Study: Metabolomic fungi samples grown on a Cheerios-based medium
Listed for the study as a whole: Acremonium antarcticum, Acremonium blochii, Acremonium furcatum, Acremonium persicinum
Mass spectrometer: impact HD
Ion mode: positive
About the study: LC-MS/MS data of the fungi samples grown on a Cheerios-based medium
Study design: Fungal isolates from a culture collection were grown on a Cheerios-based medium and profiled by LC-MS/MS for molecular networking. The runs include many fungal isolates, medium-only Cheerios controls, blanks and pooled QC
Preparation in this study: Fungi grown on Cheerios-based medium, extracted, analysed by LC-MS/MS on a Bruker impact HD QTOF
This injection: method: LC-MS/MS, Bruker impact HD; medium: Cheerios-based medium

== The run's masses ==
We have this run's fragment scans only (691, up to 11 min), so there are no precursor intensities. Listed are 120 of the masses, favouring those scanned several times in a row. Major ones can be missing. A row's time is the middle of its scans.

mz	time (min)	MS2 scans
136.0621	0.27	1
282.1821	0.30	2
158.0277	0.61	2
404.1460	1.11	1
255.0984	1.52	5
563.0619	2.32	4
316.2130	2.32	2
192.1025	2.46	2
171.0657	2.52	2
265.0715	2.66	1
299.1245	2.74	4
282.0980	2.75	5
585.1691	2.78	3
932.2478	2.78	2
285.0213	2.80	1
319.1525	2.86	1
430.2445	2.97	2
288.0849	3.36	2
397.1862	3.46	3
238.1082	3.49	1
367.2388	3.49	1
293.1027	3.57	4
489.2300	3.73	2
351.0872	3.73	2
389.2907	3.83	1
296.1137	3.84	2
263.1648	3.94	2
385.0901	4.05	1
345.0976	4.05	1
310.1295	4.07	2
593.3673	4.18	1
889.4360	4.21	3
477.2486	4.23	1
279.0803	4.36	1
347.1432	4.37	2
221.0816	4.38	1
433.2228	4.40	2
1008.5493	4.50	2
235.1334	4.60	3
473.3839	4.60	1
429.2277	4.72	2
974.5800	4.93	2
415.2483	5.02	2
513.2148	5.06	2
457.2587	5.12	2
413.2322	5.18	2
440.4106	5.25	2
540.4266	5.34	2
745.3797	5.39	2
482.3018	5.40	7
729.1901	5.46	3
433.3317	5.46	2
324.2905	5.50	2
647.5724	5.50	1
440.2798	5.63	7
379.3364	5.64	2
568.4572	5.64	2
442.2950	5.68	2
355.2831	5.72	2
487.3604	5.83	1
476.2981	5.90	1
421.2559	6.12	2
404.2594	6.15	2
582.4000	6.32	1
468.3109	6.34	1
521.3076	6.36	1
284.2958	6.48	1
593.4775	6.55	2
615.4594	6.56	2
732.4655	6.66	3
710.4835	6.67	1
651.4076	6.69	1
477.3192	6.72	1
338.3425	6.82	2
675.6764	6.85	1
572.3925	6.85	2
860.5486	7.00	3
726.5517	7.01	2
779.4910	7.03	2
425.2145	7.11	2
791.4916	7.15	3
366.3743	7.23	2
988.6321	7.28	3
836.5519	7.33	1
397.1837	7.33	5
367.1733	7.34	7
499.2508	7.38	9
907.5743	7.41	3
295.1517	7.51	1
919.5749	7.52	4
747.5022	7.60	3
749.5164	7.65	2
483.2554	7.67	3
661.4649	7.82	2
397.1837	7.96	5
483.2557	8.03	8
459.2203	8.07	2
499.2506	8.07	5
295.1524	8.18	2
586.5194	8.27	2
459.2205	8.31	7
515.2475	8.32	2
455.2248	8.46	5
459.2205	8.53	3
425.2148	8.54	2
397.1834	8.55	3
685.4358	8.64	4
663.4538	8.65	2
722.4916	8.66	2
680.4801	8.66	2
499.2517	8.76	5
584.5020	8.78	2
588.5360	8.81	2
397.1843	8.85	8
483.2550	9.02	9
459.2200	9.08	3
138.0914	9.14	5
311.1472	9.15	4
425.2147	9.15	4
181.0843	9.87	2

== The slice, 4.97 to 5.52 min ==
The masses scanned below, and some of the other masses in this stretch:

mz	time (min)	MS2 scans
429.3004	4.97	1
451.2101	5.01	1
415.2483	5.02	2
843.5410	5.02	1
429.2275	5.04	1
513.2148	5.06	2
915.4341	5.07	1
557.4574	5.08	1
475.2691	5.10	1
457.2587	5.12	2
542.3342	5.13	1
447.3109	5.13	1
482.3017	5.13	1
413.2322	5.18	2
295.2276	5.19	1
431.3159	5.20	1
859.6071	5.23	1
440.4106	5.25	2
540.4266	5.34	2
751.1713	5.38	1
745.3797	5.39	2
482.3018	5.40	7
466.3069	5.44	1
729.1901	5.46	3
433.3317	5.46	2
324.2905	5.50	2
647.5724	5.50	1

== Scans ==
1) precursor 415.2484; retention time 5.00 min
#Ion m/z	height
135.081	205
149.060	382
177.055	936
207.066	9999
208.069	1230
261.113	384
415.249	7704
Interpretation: C25H35O5+; most likely C25H34O5 as [M+H]+. No structure assigned.
Peaks:
m/z 177.055 C10H9O3+
m/z 207.066 C11H11O4+
m/z 415.249 precursor
Candidates for C25H34O5 [M+H]+, with the chance of each:
0.41 17S-dihydroaustalide K, COc1c2c(c(C)c3c1C(=O)OC3)OC1(C)CCC3C(C)(C)C(O)CCC3(C)C1C2
0.59 not listed

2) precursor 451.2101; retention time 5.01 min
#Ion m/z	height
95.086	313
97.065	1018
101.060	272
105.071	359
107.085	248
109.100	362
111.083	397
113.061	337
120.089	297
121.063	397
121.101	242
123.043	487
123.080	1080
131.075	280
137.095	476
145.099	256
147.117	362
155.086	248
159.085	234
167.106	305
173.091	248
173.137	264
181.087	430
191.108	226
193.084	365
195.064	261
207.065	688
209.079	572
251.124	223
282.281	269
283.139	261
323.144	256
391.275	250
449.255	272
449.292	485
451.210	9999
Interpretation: [M+Na]+ of C25H32O6; a weak lead is CC(=O)OC1CCC2(C)C(CCC(C)C23Cc2c(O)cc4c(c2O3)COC4=O)C1(C)C or something close to it. This ion alone may not settle the call.
Peaks:
m/z 95.086 C7H11+
m/z 97.065 C6H9O+
m/z 101.060 C5H9O2+
m/z 105.071 C8H9+
m/z 113.061 C6H9O2+
m/z 121.063 C6H10NaO+
m/z 121.101 C9H13+
m/z 137.095 C9H13O+
m/z 147.117 C11H15+
m/z 155.086 C12H11+
m/z 181.087 C10H13O3+
m/z 191.108 C12H15O2+
m/z 193.084 C9H14NaO3+
m/z 209.079 C9H14NaO4+
m/z 251.124 C12H20NaO4+
m/z 451.210 precursor

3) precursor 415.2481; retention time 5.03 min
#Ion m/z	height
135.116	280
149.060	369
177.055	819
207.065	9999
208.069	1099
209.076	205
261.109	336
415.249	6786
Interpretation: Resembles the [M+H-H2O]+ spectrum of Myrothecisin D (CC1CCC2C(=CCC(O)C2(C)C)C1(C)Cc1c(O)cc(CO)c(C=O)c1O, m/z 371.2217); the precursor differs by +C2H4O. That gives C25H35O5+. Treat the relationship as a lead only.
Peaks:
m/z 135.116 C10H15+
m/z 207.065 C11H11O4+
m/z 415.249 precursor

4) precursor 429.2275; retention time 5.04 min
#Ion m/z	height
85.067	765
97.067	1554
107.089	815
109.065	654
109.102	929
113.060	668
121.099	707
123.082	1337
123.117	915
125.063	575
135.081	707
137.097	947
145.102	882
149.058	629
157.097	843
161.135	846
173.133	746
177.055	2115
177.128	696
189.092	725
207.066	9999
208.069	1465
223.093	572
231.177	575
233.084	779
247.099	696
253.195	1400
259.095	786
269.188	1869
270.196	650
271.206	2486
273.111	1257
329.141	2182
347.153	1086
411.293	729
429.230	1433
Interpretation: Elutes with scan 2, and together they fit one molecule, C25H32O6, as [M+Na]+ there and [M+H]+ here. The ion is then C25H33O6+.
Peaks:
m/z 109.065 C7H9O+
m/z 109.102 C8H13+
m/z 113.060 C6H9O2+
m/z 123.117 C9H15+
m/z 135.081 C9H11O+
m/z 137.097 C9H13O+
m/z 145.102 C11H13+
m/z 173.133 C13H17+
m/z 177.055 C10H9O3+
m/z 177.128 C12H17O+
m/z 189.092 C12H13O2+
m/z 207.066 C11H11O4+
m/z 247.099 C14H15O4+
m/z 253.195 C19H25+
m/z 259.095 C15H15O4+
m/z 271.206 C19H27O+
m/z 273.111 C16H17O4+
m/z 329.141 C19H21O5+
m/z 347.153 C19H23O6+ (C6H10 lost)
m/z 429.230 precursor

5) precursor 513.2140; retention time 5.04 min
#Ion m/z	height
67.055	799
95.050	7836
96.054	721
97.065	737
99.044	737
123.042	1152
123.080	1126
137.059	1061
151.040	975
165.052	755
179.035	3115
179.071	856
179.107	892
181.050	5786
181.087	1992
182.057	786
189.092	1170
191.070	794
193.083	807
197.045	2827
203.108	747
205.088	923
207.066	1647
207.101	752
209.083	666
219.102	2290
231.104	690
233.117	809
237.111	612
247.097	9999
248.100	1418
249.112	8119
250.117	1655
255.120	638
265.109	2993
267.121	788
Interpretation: The ion is C28H33O9+.
Peaks:
m/z 67.055 C5H7+
m/z 95.050 C6H7O+
m/z 97.065 C6H9O+
m/z 99.044 C5H7O2+
m/z 151.040 C8H7O3+
m/z 179.035 C9H7O4+
m/z 179.071 C10H11O3+
m/z 179.107 C11H15O2+
m/z 181.050 C9H9O4+
m/z 181.087 C10H13O3+
m/z 189.092 C12H13O2+
m/z 191.070 C11H11O3+
m/z 197.045 C9H9O5+
m/z 203.108 C13H15O2+
m/z 205.088 C12H13O3+
m/z 207.066 C11H11O4+
m/z 207.101 C12H15O3+
m/z 219.102 C13H15O3+
m/z 231.104 C14H15O3+
m/z 233.117 C14H17O3+
m/z 237.111 C13H17O4+
m/z 247.097 C14H15O4+
m/z 249.112 C14H17O4+
m/z 265.109 C14H17O5+
m/z 267.121 C14H19O5+
Candidates for C28H32O9 [M+H]+, with the chance of each:
0.29 Bisvertinolone, CC=CC=CC(=O)C1=C(O)C2(C)C3C(C(=O)C=CC=CC)=C(O)C(C)=C(O)C3(C)OC2(O)C(C)(O)C1=O
0.71 not listed

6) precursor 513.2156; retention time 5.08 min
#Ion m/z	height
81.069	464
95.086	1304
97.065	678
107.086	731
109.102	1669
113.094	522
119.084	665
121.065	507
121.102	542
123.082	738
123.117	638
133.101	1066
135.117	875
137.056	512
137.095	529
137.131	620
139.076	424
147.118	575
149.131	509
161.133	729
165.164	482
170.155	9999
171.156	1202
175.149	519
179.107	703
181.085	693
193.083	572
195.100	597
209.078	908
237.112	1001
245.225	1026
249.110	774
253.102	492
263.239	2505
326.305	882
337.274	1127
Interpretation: The ion is C28H33O9+. This scan alone may not settle the call.

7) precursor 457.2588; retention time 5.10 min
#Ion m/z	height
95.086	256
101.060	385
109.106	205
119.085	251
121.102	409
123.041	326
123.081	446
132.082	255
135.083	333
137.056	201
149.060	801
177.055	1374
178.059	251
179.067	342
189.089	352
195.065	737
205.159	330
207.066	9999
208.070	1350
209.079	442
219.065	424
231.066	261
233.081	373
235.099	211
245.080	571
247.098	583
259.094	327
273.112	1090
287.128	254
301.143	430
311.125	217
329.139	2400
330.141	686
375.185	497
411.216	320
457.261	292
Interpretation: Tentative composition C27H37O6+.
Peaks:
m/z 121.102 C9H13+
m/z 149.060 C9H9O2+
m/z 177.055 C10H9O3+
m/z 195.065 C10H11O4+
m/z 207.066 C11H11O4+
m/z 219.065 C12H11O4+
m/z 245.080 C14H13O4+
m/z 247.098 C14H15O4+
m/z 273.112 C16H17O4+
m/z 301.143 C18H21O4+
m/z 329.139 C19H21O5+
m/z 457.261 precursor

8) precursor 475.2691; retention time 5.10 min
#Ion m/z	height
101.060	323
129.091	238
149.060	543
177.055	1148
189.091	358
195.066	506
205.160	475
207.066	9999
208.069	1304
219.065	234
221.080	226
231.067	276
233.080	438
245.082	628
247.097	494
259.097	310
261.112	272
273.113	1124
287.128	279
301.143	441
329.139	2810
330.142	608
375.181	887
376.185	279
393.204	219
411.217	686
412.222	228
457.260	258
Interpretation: Tentative composition C27H39O7+.
Peaks:
m/z 149.060 C9H9O2+
m/z 177.055 C10H9O3+
m/z 195.066 C10H11O4+
m/z 205.160 C14H21O+
m/z 207.066 C11H11O4+
m/z 233.080 C13H13O4+
m/z 245.082 C14H13O4+
m/z 247.097 C14H15O4+
m/z 273.113 C16H17O4+
m/z 301.143 C18H21O4+
m/z 329.139 C19H21O5+
m/z 375.181 C21H27O6+
m/z 411.217 C25H31O5+

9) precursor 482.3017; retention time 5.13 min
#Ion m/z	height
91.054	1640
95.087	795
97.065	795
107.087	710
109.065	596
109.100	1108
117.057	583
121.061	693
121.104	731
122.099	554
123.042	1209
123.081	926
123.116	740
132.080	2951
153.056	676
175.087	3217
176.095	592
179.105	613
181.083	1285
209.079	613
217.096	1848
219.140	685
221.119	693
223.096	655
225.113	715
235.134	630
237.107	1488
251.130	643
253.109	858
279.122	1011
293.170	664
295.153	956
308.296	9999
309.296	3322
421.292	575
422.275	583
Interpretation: Tentative composition C23H40N5O6+. This scan alone may not settle the call.
Peaks:
m/z 91.054 C7H7+
m/z 95.087 C7H11+
m/z 97.065 C6H9O+
m/z 107.087 C8H11+
m/z 109.065 C7H9O+
m/z 109.100 C8H13+
m/z 121.061 C3H9N2O3+
m/z 123.116 C9H15+
m/z 132.080 C9H10N+
m/z 153.056 C8H9O3+
m/z 175.087 C10H11N2O+
m/z 181.083 C5H13N2O5+
m/z 209.079 C6H13N2O6+
m/z 219.140 C14H19O2+
m/z 221.119 C13H17O3+
m/z 235.134 C14H19O3+
m/z 308.296 C20H38NO+
m/z 422.275 C21H36N5O4+ (C2H4O2 lost)

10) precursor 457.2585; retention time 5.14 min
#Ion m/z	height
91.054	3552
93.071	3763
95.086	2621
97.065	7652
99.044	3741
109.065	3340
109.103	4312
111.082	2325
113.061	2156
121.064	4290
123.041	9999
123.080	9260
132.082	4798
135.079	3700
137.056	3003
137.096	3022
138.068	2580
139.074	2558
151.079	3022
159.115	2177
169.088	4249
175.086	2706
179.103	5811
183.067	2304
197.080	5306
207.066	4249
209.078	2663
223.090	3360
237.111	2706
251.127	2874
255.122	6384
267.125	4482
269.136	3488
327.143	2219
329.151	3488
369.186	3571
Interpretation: Tentative composition C27H37O6+. This ion alone may not settle the call.
Peaks:
m/z 91.054 C7H7+
m/z 93.071 C7H9+
m/z 95.086 C7H11+
m/z 97.065 C6H9O+
m/z 99.044 C5H7O2+
m/z 109.065 C7H9O+
m/z 111.082 C7H11O+
m/z 113.061 C6H9O2+
m/z 121.064 C8H9O+
m/z 137.096 C9H13O+
m/z 197.080 C10H13O4+
m/z 207.066 C11H11O4+
m/z 237.111 C13H17O4+
m/z 251.127 C14H19O4+
m/z 255.122 C13H19O5+
m/z 267.125 C14H19O5+
m/z 369.186 C26H25O2+

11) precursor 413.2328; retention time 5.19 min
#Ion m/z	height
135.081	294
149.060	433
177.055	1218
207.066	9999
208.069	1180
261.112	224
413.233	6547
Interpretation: C25H33O5+; most likely C25H32O5 as [M+H]+. No structure assigned.
Peaks:
m/z 149.060 C9H9O2+
m/z 177.055 C10H9O3+
m/z 207.066 C11H11O4+
m/z 413.233 precursor
Candidates for C25H32O5 [M+H]+, with the chance of each:
0.39 Austalide K, COc1c2c(c(C)c3c1C(=O)OC3)OC1(C)CCC3C(C)(C)C(=O)CCC3(C)C1C2
0.61 not listed

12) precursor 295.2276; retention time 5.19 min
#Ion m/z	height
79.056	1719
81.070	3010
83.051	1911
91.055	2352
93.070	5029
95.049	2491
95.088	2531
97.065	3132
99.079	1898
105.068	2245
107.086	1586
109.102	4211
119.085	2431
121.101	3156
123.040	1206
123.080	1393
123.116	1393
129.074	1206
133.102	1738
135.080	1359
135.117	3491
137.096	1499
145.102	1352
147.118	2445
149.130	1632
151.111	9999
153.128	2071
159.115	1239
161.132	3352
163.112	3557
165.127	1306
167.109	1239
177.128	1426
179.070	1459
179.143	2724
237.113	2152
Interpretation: C18H31O3+; most likely C18H30O3 as [M+H]+. No structure assigned.
Peaks:
m/z 81.070 C6H9+
m/z 91.055 C7H7+
m/z 93.070 C7H9+
m/z 95.049 C6H7O+
m/z 97.065 C6H9O+
m/z 107.086 C8H11+
m/z 109.102 C8H13+
m/z 119.085 C9H11+
m/z 121.101 C9H13+
m/z 123.116 C9H15+
m/z 133.102 C10H13+
m/z 135.080 C9H11O+
m/z 135.117 C10H15+
m/z 137.096 C9H13O+
m/z 145.102 C11H13+
m/z 147.118 C11H15+
m/z 151.111 C10H15O+
m/z 153.128 C10H17O+
m/z 161.132 C12H17+
m/z 163.112 C11H15O+
m/z 165.127 C11H17O+
m/z 177.128 C12H17O+
m/z 179.143 C12H19O+

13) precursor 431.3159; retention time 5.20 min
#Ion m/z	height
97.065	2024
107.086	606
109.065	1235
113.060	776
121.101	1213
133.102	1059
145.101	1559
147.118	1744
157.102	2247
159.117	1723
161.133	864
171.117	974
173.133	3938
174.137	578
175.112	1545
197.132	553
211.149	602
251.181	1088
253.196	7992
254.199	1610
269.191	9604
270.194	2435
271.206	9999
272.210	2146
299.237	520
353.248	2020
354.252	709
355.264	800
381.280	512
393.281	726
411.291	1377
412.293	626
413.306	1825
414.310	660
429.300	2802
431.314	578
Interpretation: The ion is C27H43O4+. Likely class: Steroids and steroid derivatives.
Peaks:
m/z 97.065 C6H9O+
m/z 107.086 C8H11+
m/z 109.065 C7H9O+
m/z 113.060 C6H9O2+
m/z 121.101 C9H13+
m/z 133.102 C10H13+
m/z 145.101 C11H13+
m/z 147.118 C11H15+
m/z 157.102 C12H13+
m/z 159.117 C12H15+
m/z 161.133 C12H17+
m/z 171.117 C13H15+
m/z 173.133 C13H17+
m/z 175.112 C12H15O+
m/z 197.132 C15H17+
m/z 211.149 C16H19+
m/z 253.196 C19H25+
m/z 269.191 C19H25O+
m/z 271.206 C19H27O+
m/z 299.237 C21H31O+
m/z 353.248 C24H33O2+
m/z 355.264 C24H35O2+ (C3H8O2 lost)
m/z 381.280 C26H37O2+
m/z 413.306 C27H41O3+ (H2O lost)
m/z 431.314 precursor

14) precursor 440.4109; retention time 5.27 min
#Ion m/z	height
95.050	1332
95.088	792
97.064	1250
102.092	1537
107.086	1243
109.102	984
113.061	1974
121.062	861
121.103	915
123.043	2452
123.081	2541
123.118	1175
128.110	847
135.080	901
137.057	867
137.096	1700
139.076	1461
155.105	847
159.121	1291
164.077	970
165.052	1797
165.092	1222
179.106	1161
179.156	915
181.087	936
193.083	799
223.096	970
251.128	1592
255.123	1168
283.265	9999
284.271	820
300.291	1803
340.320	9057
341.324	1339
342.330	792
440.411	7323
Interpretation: Tentative composition C27H54NO3+. This scan alone may not settle the call.
Peaks:
m/z 95.050 C6H7O+
m/z 97.064 C6H9O+
m/z 107.086 C8H11+
m/z 109.102 C8H13+
m/z 113.061 C6H9O2+
m/z 121.103 C9H13+
m/z 123.118 C9H15+
m/z 135.080 C9H11O+
m/z 137.096 C9H13O+
m/z 139.076 C8H11O2+
m/z 165.092 C10H13O2+
m/z 179.106 C11H15O2+
m/z 283.265 C18H35O2+
m/z 300.291 C18H38NO2+
m/z 340.320 C21H42NO2+
m/z 440.411 precursor

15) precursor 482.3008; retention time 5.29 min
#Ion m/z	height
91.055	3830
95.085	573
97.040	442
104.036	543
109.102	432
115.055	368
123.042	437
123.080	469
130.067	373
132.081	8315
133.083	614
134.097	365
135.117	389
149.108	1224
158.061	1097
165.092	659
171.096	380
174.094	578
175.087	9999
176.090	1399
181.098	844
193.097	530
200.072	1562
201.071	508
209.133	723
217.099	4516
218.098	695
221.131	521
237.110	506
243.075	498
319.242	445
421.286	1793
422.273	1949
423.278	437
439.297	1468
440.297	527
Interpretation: Tentative composition C23H40N5O6+. This scan alone may not settle the call.
Peaks:
m/z 91.055 C7H7+
m/z 95.085 C7H11+
m/z 97.040 C4H5N2O+
m/z 104.036 C3H6NO3+
m/z 109.102 C8H13+
m/z 132.081 C9H10N+
m/z 149.108 C9H13N2+
m/z 158.061 C10H8NO+
m/z 165.092 C10H13O2+
m/z 175.087 C10H11N2O+
m/z 181.098 C9H13N2O2+
m/z 193.097 C10H13N2O2+
m/z 200.072 C12H10NO2+
m/z 201.071 C16H9+
m/z 209.133 C16H17+
m/z 217.099 C12H13N2O2+
m/z 218.098 C16H12N+
m/z 221.131 C17H17+
m/z 237.110 C8H17N2O6+

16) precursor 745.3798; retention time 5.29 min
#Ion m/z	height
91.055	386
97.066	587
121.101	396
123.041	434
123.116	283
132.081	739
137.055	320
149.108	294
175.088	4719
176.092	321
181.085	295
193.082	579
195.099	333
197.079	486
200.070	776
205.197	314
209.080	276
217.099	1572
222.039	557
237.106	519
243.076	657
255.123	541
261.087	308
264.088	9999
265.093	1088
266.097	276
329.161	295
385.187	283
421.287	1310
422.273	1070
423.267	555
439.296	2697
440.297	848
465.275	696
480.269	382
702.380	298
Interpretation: Fragments with one fitting formula: 132.081 C9H10N+, 97.066 C6H9O+.

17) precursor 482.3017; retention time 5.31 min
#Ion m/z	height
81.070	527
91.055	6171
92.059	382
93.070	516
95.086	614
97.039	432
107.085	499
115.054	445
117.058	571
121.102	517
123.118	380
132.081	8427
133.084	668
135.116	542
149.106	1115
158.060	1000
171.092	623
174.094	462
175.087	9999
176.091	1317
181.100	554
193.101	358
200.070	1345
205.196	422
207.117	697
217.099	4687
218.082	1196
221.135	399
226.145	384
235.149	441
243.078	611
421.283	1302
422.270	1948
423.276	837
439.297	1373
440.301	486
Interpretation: Precursor loses HNCO to 439.297. Fragments with one fitting formula: 132.081 C9H10N+, 121.102 C9H13+, 95.086 C7H11+, 93.070 C7H9+, 91.055 C7H7+, 81.070 C6H9+. Candidate ion formulas, none certain: C28H40N3O4+, score 0.13.

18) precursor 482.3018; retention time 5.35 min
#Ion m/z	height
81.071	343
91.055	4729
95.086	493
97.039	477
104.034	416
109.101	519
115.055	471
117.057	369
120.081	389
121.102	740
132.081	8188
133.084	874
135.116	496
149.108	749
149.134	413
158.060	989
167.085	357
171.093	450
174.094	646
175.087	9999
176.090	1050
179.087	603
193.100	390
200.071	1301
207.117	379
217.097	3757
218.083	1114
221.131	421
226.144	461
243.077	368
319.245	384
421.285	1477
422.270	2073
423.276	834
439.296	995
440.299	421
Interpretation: Candidate ion formulas, none certain: C28H40N3O4+, score 0.72. The first would be C28H39N3O4 as [M+H]+. Under C28H40N3O4+: peaks explained: 439.296 C27H39N2O3+, 422.270 C27H36NO3+, 421.285 C27H37N2O2+, 226.144 C12H20NO3+, 221.131 C17H17+, 218.083 C12H12NO3+, 217.097 C12H13N2O2+, 200.071 C12H10NO2+, 179.087 C14H11+, 175.087 C10H11N2O+, 171.093 C11H11N2+, 158.060 C10H8NO+, 149.108 C9H13N2+, 135.116 C10H15+, 132.081 C9H10N+, 121.102 C9H13+, 115.055 C9H7+, 109.101 C8H13+, 104.034 C3H6NO3+, 97.039 C4H5N2O+, 95.086 C7H11+, 91.055 C7H7+.

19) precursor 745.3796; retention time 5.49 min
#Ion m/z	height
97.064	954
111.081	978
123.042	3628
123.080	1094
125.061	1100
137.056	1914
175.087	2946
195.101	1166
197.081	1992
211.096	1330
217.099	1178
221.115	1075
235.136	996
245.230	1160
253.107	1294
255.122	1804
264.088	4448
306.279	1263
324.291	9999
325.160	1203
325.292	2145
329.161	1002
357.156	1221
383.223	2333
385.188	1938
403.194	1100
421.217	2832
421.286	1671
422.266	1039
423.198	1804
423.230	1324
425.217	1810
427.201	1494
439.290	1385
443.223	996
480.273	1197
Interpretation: Fragments with one fitting formula: 125.061 C7H9O2+.

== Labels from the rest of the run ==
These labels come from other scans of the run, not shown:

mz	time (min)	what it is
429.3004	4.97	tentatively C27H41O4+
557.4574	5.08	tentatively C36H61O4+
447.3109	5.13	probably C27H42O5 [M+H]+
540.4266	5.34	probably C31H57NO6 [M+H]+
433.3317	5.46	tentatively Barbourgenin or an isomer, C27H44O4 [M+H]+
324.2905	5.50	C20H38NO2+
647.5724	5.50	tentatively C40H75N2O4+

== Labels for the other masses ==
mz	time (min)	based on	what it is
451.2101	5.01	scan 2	tentatively CC(=O)OC1CCC2(C)C(CCC(C)C23Cc2c(O)cc4c(c2O3)COC4=O)C1(C)C or an isomer, C25H32O6 [M+Na]+
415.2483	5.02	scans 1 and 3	probably C25H34O5 [M+H]+
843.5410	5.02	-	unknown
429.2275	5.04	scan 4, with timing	probably [M+H]+ of the molecule that gives 451.2101 (C25H32O6)
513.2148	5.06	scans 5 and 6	C28H33O9+
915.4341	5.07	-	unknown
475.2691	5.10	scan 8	tentatively C27H39O7+
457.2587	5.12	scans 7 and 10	tentatively C27H37O6+
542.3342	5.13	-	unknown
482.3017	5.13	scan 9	tentatively C23H40N5O6+
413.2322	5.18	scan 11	probably C25H32O5 [M+H]+
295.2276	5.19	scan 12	probably C18H30O3 [M+H]+
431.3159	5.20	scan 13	C27H43O4+
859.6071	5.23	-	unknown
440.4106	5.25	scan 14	tentatively C27H54NO3+
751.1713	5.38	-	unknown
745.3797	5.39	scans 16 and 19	unknown
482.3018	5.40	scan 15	tentatively C23H40N5O6+
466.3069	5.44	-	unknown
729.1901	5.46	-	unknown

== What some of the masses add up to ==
- At 5.01 min, 2 masses probably come from one molecule, tentatively CC(=O)OC1CCC2(C)C(CCC(C)C23Cc2c(O)cc4c(c2O3)COC4=O)C1(C)C or an isomer (C25H32O6): 451.2101 [M+Na]+ and 429.2275 [M+H]+.